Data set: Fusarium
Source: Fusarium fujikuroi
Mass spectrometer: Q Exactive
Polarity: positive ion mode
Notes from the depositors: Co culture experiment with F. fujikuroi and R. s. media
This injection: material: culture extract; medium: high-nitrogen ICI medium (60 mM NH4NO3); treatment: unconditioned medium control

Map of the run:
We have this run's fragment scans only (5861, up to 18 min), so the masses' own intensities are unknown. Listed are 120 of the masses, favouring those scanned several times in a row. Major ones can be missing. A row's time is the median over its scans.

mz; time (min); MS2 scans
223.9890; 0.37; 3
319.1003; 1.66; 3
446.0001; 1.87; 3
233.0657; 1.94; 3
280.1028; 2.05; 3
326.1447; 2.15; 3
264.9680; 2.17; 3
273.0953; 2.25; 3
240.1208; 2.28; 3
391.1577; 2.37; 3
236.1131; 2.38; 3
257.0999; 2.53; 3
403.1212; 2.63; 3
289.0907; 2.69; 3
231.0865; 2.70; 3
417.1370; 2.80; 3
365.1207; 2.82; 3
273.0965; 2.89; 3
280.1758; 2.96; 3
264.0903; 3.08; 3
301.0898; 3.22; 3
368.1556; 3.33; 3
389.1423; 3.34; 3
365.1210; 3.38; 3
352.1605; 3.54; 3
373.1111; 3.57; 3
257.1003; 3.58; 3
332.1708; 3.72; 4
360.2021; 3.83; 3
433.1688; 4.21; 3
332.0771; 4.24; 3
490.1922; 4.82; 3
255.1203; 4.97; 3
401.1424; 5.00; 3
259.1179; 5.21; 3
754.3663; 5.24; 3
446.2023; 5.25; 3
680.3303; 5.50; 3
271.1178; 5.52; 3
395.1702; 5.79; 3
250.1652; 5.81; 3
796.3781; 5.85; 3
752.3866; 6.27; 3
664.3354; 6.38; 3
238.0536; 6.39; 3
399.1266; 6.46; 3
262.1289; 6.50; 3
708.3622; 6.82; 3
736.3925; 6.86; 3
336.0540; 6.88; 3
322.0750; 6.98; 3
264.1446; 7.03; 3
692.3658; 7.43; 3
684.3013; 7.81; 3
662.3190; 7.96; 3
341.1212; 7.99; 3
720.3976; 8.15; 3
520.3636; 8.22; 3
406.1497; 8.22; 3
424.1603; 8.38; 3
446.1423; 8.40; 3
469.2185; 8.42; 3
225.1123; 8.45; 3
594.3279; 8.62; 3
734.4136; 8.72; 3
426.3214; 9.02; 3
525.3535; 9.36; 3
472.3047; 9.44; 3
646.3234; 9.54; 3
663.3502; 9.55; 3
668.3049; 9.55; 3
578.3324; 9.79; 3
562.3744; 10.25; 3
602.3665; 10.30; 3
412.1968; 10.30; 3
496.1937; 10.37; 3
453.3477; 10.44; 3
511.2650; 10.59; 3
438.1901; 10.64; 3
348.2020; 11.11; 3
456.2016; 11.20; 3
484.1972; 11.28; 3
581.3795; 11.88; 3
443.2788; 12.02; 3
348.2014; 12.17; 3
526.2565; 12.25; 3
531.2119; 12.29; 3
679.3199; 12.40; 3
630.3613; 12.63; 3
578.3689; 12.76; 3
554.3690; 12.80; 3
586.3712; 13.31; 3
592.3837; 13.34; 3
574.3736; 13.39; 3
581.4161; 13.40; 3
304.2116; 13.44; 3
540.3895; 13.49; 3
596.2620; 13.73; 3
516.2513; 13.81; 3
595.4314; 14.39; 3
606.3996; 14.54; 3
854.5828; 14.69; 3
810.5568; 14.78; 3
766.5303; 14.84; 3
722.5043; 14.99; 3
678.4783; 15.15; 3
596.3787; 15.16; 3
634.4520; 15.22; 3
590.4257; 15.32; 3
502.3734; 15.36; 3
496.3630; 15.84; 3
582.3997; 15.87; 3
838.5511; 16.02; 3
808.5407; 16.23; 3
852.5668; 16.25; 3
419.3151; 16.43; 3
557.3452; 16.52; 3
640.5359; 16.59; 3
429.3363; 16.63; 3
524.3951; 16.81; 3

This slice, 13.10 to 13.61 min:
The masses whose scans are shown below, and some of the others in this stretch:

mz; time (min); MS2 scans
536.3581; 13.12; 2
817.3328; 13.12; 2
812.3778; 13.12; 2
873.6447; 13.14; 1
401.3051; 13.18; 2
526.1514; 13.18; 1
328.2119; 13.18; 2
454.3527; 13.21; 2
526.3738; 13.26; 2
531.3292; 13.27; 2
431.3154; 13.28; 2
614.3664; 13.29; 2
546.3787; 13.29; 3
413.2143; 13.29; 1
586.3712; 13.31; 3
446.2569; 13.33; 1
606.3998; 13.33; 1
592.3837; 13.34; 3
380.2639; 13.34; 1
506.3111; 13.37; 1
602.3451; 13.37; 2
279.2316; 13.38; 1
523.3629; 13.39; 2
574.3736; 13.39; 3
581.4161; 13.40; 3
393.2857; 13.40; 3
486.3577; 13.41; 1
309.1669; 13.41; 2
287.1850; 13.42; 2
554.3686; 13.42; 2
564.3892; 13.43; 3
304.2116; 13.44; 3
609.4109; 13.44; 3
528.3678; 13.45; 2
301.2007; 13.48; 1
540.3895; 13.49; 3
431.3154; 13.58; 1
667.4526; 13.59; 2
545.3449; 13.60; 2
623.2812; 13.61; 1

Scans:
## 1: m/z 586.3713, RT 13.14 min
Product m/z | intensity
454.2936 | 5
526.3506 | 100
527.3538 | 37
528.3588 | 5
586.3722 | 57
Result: Tentative composition C32H53NNaO7+. Confidence 0.61.
Peak formulas, by exact mass:
454.2936: C26H41NNaO4+ loss of C6H12O3
526.3506: C30H49NNaO5+ loss of C2H4O2
586.3722: C32H53NNaO7+ precursor

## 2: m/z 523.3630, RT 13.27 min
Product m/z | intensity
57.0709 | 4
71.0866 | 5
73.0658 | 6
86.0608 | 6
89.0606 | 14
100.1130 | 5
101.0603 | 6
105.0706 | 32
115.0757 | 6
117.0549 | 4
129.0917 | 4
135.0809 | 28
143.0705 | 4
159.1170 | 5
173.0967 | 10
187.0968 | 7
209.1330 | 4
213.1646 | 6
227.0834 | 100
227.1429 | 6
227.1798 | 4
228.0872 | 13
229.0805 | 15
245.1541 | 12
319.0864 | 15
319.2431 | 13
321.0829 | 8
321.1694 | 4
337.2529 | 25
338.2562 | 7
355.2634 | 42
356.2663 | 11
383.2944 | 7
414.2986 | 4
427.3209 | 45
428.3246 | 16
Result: Likely formula C30H50O7 ([M+H]+, ion C30H51O7+).

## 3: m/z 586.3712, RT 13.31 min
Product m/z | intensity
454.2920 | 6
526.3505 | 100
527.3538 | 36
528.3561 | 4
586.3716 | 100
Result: Tentative composition C32H53NNaO7+. Confidence 0.61.
Peak formulas, by exact mass:
526.3505: C30H49NNaO5+ loss of C2H4O2
586.3716: C32H53NNaO7+ precursor

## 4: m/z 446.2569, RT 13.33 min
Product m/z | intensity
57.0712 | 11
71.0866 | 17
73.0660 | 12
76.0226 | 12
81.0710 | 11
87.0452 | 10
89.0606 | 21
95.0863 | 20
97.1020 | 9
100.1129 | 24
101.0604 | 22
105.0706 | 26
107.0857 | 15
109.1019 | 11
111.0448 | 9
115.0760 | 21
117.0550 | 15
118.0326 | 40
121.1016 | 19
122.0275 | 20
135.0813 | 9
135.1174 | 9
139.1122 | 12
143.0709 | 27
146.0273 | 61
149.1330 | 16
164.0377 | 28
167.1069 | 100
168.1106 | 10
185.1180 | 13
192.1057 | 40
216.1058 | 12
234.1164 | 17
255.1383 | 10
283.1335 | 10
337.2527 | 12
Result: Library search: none. Tentative formulas, best first: C22H40NO6S+ 0.75. If C22H40NO6S+: assigned ions: 234.1164 C10H20NO3S+, 216.1058 C10H18NO2S+, 192.1057 C8H18NO2S+, 185.1180 C10H17O3+, 167.1069 C10H15O2+, 164.0377 C5H10NO3S+, 149.1330 C11H17+, 146.0273 C5H8NO2S+, 139.1122 C9H15O+, 135.1174 C10H15+, 135.0813 C9H11O+, 122.0275 C3H8NO2S+, 121.1016 C9H13+, 118.0326 C4H8NOS+, 117.0550 C5H9O3+, 115.0760 C6H11O2+, 111.0448 C6H7O2+, 109.1019 C8H13+, 107.0857 C8H11+, 105.0706 C8H9+, 101.0604 C5H9O2+, 100.1129 C6H14N+, 97.1020 C7H13+, 95.0863 C7H11+, 87.0452 C4H7O2+, 81.0710 C6H9+, 76.0226 C2H6NS+, 71.0866 C5H11+.

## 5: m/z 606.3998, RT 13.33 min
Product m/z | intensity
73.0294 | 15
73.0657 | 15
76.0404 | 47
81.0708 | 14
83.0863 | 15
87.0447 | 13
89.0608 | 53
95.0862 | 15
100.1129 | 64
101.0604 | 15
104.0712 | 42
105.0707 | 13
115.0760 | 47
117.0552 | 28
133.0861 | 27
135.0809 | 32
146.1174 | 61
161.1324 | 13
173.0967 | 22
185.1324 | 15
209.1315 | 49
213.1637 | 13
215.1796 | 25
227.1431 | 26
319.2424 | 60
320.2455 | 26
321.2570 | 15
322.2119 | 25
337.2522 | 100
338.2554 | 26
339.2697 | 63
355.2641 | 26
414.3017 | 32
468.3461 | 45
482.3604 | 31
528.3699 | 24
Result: Tentative composition C34H56NO8+. Confidence 0.82.
Peak formulas, by exact mass:
73.0294: C3H5O2+
73.0657: C4H9O+
76.0404: C2H6NO2+
81.0708: C6H9+
83.0863: C6H11+
87.0447: C4H7O2+
95.0862: C7H11+
100.1129: C6H14N+
101.0604: C5H9O2+
104.0712: C4H10NO2+
105.0707: C8H9+
115.0760: C6H11O2+
117.0552: C5H9O3+
135.0809: C9H11O+
146.1174: C7H16NO2+
161.1324: C12H17+
173.0967: C12H13O+
185.1324: C14H17+
213.1637: C16H21+
215.1796: C16H23+
227.1431: C16H19O+
319.2424: C24H31+
321.2570: C24H33+
337.2522: C24H33O+
339.2697: C24H35O+
355.2641: C24H35O2+
414.3017: C26H40NO3+ loss of C8H16O5
482.3604: C28H50O6+•
528.3699: C32H50NO5+ loss of C2H6O3

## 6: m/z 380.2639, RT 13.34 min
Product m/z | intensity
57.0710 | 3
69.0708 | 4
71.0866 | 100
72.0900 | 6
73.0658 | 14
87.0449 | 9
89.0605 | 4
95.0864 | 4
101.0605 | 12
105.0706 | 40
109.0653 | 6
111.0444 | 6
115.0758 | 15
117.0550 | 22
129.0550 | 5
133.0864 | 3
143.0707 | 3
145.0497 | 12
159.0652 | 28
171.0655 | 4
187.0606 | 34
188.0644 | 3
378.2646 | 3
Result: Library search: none. No formula scored well. Small ions: 129.0550 C6H9O3+, 117.0550 C5H9O3+, 115.0758 C6H11O2+, 111.0444 C6H7O2+, 109.0653 C7H9O+, 105.0706 C8H9+, 101.0605 C5H9O2+, 87.0449 C4H7O2+.

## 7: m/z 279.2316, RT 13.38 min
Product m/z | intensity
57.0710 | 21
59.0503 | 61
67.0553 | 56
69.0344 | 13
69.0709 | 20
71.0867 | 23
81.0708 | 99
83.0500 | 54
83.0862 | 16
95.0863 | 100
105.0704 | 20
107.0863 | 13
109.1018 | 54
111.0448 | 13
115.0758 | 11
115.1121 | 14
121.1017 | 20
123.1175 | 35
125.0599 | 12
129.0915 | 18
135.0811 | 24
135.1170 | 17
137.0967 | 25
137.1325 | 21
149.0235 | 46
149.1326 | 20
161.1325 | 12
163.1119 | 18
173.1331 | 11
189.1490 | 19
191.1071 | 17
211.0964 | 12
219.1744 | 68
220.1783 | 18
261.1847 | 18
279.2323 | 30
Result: Composition C18H31O2+; not identified further. Confidence 1.00.
Peak formulas, by exact mass:
57.0710: C4H9+
59.0503: C3H7O+
67.0553: C5H7+
69.0344: C4H5O+
69.0709: C5H9+
71.0867: C5H11+
81.0708: C6H9+ loss of C12H22O2
83.0500: C5H7O+ loss of C13H24O
83.0862: C6H11+ loss of C12H20O2
95.0863: C7H11+ loss of C11H20O2
105.0704: C8H9+ loss of C10H22O2
107.0863: C8H11+ loss of C10H20O2
109.1018: C8H13+ loss of C10H18O2
111.0448: C6H7O2+ loss of C12H24
115.0758: C6H11O2+ loss of C12H20
115.1121: C7H15O+ loss of C11H16O
121.1017: C9H13+ loss of C9H18O2
123.1175: C9H15+ loss of C9H16O2
125.0599: C7H9O2+ loss of C11H22
129.0915: C7H13O2+ loss of C11H18
135.0811: C9H11O+ loss of C9H20O
135.1170: C10H15+ loss of C8H16O2
137.0967: C9H13O+ loss of C9H18O
137.1325: C10H17+ loss of C8H14O2
149.1326: C11H17+ loss of C7H14O2
161.1325: C12H17+ loss of C6H14O2
163.1119: C11H15O+ loss of C7H16O
219.1744: C15H23O+ loss of C3H8O
279.2323: C18H31O2+ precursor

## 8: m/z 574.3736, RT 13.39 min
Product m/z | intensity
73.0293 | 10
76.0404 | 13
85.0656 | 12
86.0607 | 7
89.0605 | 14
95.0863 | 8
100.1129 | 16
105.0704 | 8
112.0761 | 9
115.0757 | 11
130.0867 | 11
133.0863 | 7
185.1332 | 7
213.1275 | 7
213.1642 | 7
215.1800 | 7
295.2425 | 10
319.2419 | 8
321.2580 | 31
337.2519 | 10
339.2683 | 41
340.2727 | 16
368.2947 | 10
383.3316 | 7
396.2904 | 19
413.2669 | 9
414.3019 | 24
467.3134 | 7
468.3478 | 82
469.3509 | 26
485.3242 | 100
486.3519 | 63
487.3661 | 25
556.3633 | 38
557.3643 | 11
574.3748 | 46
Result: Tentative composition C33H52NO7+. Confidence 0.79.
Peak formulas, by exact mass:
73.0293: C3H5O2+
76.0404: C2H6NO2+
85.0656: C5H9O+
86.0607: C4H8NO+
95.0863: C7H11+
100.1129: C6H14N+
105.0704: C8H9+
112.0761: C6H10NO+
115.0757: C6H11O2+
130.0867: C6H12NO2+
185.1332: C14H17+
213.1275: C15H17O+
213.1642: C16H21+
215.1800: C16H23+
295.2425: C22H31+
319.2419: C24H31+
321.2580: C24H33+
337.2519: C24H33O+
339.2683: C24H35O+
368.2947: C25H38NO+
383.3316: C27H43O+ loss of C6H9NO6
396.2904: C26H38NO2+ loss of C7H14O5
414.3019: C26H40NO3+ loss of C7H12O4
468.3478: C30H46NO3+ loss of C3H6O4
556.3633: C33H50NO6+ loss of H2O
574.3748: C33H52NO7+ precursor

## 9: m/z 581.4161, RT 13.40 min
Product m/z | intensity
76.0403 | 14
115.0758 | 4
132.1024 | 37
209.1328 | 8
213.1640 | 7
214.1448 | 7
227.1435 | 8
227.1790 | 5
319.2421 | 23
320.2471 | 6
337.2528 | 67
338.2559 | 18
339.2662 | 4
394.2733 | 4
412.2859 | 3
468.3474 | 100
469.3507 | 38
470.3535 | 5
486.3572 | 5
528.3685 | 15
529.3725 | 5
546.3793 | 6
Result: Likely formula C32H53NO7 ([M+NH4]+, ion C32H57N2O7+). Confidence 0.79. Class: Steroids and steroid derivatives.
Peak formulas, by exact mass:
76.0403: C2H6NO2+
115.0758: C6H11O2+
132.1024: C6H14NO2+
209.1328: C16H17+
213.1640: C16H21+
214.1448: C11H20NO3+
227.1435: C16H19O+
227.1790: C17H23+
319.2421: C24H31+
339.2662: C19H35N2O3+
468.3474: C30H46NO3+
486.3572: C30H48NO4+
528.3685: C32H50NO5+ loss of 2 H2O + NH3
546.3793: C32H52NO6+ loss of H2O + NH3

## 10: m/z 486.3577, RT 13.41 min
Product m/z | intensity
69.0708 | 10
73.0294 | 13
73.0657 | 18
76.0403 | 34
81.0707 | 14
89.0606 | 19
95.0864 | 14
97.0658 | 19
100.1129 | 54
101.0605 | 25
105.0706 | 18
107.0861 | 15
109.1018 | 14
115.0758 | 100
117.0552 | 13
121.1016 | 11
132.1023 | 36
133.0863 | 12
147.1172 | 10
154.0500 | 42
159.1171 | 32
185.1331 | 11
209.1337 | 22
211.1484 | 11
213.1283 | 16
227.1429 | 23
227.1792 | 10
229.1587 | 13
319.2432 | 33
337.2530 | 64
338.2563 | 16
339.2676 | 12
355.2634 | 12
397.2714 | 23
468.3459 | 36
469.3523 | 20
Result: Tentative composition C30H48NO4+. Confidence 0.81.
Peak formulas, by exact mass:
69.0708: C5H9+
73.0294: C3H5O2+
73.0657: C4H9O+
76.0403: C2H6NO2+
81.0707: C6H9+
95.0864: C7H11+
97.0658: C6H9O+
100.1129: C6H14N+
101.0605: C5H9O2+
105.0706: C8H9+
107.0861: C8H11+
109.1018: C8H13+
115.0758: C6H11O2+
117.0552: C5H9O3+
121.1016: C9H13+
132.1023: C6H14NO2+
147.1172: C11H15+
154.0500: C7H8NO3+
159.1171: C12H15+
185.1331: C14H17+
209.1337: C16H17+
211.1484: C16H19+
213.1283: C15H17O+
227.1429: C16H19O+
227.1792: C17H23+
229.1587: C16H21O+
337.2530: C24H33O+ loss of C6H15NO3
339.2676: C24H35O+ loss of C6H13NO3
355.2634: C24H35O2+ loss of C6H13NO2

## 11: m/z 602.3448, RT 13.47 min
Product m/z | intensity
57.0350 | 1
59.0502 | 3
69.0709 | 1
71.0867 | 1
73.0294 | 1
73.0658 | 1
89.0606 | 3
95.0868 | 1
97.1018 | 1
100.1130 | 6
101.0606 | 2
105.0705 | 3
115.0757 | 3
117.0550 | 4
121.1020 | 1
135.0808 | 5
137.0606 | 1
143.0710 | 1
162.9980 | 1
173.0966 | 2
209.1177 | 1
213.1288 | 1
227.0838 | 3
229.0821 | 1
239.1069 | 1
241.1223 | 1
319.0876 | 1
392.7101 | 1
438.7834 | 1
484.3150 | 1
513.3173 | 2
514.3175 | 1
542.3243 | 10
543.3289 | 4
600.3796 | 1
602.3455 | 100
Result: Comes out with scan 9, and together they fit one molecule, C32H53NO7, as [M+NH4]+ there and [M+K]+ here. So this ion is probably C32H53KNO7+.
Peak formulas, by exact mass:
59.0502: C3H7O+
69.0709: C5H9+
73.0294: C3H5O2+
73.0658: C4H9O+
97.1018: C7H13+
100.1130: C6H14N+
101.0606: C5H9O2+
105.0705: C8H9+
115.0757: C6H11O2+
117.0550: C5H9O3+
121.1020: C9H13+
135.0808: C9H11O+
137.0606: C8H9O2+
173.0966: C12H13O+
209.1177: C12H17O3+
213.1288: C15H17O+
227.0838: C13H16KO+
239.1069: C16H15O2+
241.1223: C16H17O2+
542.3243: C30H49KNO5+ loss of C2H4O2
602.3455: C32H53KNO7+ precursor

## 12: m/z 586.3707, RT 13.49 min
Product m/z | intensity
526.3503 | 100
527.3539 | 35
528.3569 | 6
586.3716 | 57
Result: Tentative composition C32H53NNaO7+. Confidence 0.61.
Peak formulas, by exact mass:
526.3503: C30H49NNaO5+ loss of C2H4O2
586.3716: C32H53NNaO7+ precursor

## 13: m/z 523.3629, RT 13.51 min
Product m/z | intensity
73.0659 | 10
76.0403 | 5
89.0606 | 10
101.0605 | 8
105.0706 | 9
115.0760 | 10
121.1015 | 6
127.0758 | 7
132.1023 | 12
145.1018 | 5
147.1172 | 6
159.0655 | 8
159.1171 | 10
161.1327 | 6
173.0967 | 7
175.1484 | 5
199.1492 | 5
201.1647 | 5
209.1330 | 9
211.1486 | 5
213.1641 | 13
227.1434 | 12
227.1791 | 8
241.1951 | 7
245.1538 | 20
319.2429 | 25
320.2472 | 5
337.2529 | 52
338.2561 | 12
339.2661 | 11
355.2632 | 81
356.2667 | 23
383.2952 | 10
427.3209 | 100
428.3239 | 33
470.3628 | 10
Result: Likely formula C30H50O7 ([M+H]+, ion C30H51O7+). Much of the strong signal is not assigned to this ion.

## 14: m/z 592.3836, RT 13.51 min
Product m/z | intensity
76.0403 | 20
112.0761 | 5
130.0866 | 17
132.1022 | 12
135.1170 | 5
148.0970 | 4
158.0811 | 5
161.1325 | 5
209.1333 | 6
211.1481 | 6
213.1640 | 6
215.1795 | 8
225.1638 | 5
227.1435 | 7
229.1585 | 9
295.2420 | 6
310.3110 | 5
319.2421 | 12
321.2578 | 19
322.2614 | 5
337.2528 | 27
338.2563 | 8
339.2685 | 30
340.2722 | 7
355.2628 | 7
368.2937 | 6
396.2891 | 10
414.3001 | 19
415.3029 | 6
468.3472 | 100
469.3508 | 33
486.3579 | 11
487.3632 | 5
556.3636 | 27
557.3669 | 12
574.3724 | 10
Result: Likely formula C33H53NO8 ([M+H]+, ion C33H54NO8+). Confidence 0.82. Class: Steroids and steroid derivatives.
Peak formulas, by exact mass:
76.0403: C2H6NO2+
112.0761: C6H10NO+
130.0866: C6H12NO2+
132.1022: C6H14NO2+
135.1170: C10H15+
148.0970: C6H14NO3+
158.0811: C7H12NO3+
161.1325: C12H17+
209.1333: C16H17+
211.1481: C16H19+
213.1640: C16H21+
215.1795: C16H23+
225.1638: C17H21+
227.1435: C16H19O+
229.1585: C16H21O+
295.2420: C22H31+
310.3110: C20H40NO+
319.2421: C24H31+
321.2578: C24H33+
337.2528: C24H33O+
339.2685: C24H35O+
355.2628: C24H35O2+
396.2891: C26H38NO2+ loss of C7H16O6
414.3001: C26H40NO3+ loss of C7H14O5
468.3472: C30H46NO3+ loss of C3H8O5
486.3579: C30H48NO4+ loss of C3H6O4
556.3636: C33H50NO6+ loss of 2 H2O

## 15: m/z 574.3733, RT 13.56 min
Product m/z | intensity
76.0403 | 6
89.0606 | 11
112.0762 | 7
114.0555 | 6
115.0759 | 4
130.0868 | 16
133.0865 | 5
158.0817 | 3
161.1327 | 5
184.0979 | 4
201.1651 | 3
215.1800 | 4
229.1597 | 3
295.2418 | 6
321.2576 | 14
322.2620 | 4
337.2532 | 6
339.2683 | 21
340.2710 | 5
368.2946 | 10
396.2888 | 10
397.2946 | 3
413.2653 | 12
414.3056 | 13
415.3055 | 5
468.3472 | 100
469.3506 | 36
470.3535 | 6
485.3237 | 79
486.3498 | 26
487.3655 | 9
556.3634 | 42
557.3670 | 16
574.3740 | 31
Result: Appears at about the same time as scan 14, and together they fit one molecule, C33H53NO8, as [M+H]+ there and [M+H-H2O]+ here. That would make the ion C33H52NO7+.
Peak formulas, by exact mass:
76.0403: C2H6NO2+
112.0762: C6H10NO+
114.0555: C5H8NO2+
130.0868: C6H12NO2+
161.1327: C12H17+
295.2418: C22H31+
321.2576: C24H33+
337.2532: C24H33O+
339.2683: C24H35O+
368.2946: C25H38NO+
415.3055: C23H43O6+ loss of C10H9NO
468.3472: C30H46NO3+ loss of C3H6O4
556.3634: C33H50NO6+ loss of H2O
574.3740: C33H52NO7+ precursor

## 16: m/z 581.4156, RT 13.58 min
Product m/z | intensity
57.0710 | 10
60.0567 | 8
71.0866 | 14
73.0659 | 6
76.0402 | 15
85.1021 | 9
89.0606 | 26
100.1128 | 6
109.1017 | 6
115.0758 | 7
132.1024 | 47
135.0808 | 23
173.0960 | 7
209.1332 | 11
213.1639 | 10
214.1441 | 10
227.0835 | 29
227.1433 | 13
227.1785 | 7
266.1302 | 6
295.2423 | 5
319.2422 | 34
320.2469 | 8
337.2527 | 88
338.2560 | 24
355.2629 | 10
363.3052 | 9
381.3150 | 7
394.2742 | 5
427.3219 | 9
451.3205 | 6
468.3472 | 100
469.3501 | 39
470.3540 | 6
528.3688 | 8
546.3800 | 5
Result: Likely formula C32H53NO7 ([M+NH4]+, ion C32H57N2O7+). Confidence 0.81. Class: Steroids and steroid derivatives.
Peak formulas, by exact mass:
57.0710: C4H9+
71.0866: C5H11+
73.0659: C4H9O+
76.0402: C2H6NO2+
85.1021: C6H13+
100.1128: C6H14N+
109.1017: C8H13+
115.0758: C6H11O2+
132.1024: C6H14NO2+
135.0808: C9H11O+
173.0960: C12H13O+
209.1332: C16H17+
213.1639: C16H21+
214.1441: C11H20NO3+
227.1433: C16H19O+
295.2423: C22H31+
319.2422: C24H31+
451.3205: C30H43O3+
468.3472: C30H46NO3+
528.3688: C32H50NO5+ loss of 2 H2O + NH3
546.3800: C32H52NO6+ loss of H2O + NH3

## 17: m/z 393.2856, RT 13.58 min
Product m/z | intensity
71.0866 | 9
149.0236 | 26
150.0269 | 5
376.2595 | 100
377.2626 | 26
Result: Tentative composition C21H37N4O3+. Confidence 0.64.
Peak formulas, by exact mass:
71.0866: C5H11+
149.0236: C8H5O3+
376.2595: C21H34N3O3+ loss of NH3
Chance of each structure for C21H33N3O3 [M+NH4]+:
CC(C)(C)C(=O)Nc1cc(NC(=O)C(C)(C)C)cc(NC(=O)C(C)(C)C)c1 0.25
none of these 0.75

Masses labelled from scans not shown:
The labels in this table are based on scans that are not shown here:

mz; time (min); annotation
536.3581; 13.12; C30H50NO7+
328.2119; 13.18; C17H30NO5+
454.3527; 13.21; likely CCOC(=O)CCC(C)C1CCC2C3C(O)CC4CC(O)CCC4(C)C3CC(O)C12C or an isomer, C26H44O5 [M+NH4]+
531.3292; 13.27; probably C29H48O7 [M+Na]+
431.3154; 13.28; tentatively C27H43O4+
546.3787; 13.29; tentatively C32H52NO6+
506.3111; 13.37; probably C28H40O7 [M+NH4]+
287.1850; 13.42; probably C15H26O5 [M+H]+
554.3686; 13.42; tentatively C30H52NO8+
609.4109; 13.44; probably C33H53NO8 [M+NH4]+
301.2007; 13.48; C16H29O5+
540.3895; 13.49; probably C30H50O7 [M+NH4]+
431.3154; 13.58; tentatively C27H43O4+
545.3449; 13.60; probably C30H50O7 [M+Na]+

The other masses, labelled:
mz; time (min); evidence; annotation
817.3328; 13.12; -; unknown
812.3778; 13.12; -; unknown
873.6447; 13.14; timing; probably [2M+H]+ of the molecule that gives 454.3527 (C26H44O5)
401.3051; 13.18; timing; probably [M+H-2H2O]+ of the molecule that gives 454.3527 (C26H44O5)
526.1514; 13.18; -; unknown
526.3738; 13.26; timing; probably [M+NH4]+ of the molecule that gives 531.3292 (C29H48O7)
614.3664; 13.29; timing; probably [M+Na]+ of the molecule that gives 592.3837 (C33H53NO8)
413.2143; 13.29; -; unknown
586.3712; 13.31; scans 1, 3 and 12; tentatively C32H53NNaO7+
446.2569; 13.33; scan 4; unknown
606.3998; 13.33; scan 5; tentatively C34H56NO8+
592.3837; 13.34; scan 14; probably C33H53NO8 [M+H]+
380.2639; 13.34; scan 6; unknown
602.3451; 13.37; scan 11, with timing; probably [M+K]+ of the molecule that gives 581.4161 (C32H53NO7)
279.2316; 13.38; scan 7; C18H31O2+
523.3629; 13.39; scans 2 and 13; probably C30H50O7 [M+H]+
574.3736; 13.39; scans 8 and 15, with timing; probably [M+H-H2O]+ of the molecule that gives 592.3837 (C33H53NO8)
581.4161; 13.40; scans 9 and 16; probably C32H53NO7 [M+NH4]+
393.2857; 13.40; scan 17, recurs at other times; tentatively C21H37N4O3+ (perhaps background, or a peak's tail)
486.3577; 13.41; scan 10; tentatively C30H48NO4+
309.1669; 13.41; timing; probably [M+Na]+ of the molecule that gives 287.1850 (C15H26O5)
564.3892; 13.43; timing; probably [M+H]+ of the molecule that gives 581.4161 (C32H53NO7)
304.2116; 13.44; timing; probably [M+NH4]+ of the molecule that gives 287.1850 (C15H26O5)
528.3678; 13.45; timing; probably [M+H-2H2O]+ of the molecule that gives 581.4161 (C32H53NO7)
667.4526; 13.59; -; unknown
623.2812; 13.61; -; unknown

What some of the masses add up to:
- At 13.21 min, 3 masses probably come from one molecule, likely CCOC(=O)CCC(C)C1CCC2C3C(O)CC4CC(O)CCC4(C)C3CC(O)C12C or an isomer (C26H44O5): 454.3527 [M+NH4]+, 401.3051 [M+H-2H2O]+ and 873.6447 [2M+H]+.
- At 13.27 min, 2 masses probably come from one molecule, C29H48O7: 531.3292 [M+Na]+ and 526.3738 [M+NH4]+.
- At 13.34 min, 3 masses probably come from one molecule, C33H53NO8: 592.3837 [M+H]+, 614.3664 [M+Na]+ and 574.3736 [M+H-H2O]+.
- At 13.40 min, 4 masses probably come from one molecule, C32H53NO7: 581.4161 [M+NH4]+, 564.3892 [M+H]+, 602.3451 [M+K]+ and 528.3678 [M+H-2H2O]+.
- At 13.42 min, 3 masses probably come from one molecule, C15H26O5: 287.1850 [M+H]+, 309.1669 [M+Na]+ and 304.2116 [M+NH4]+.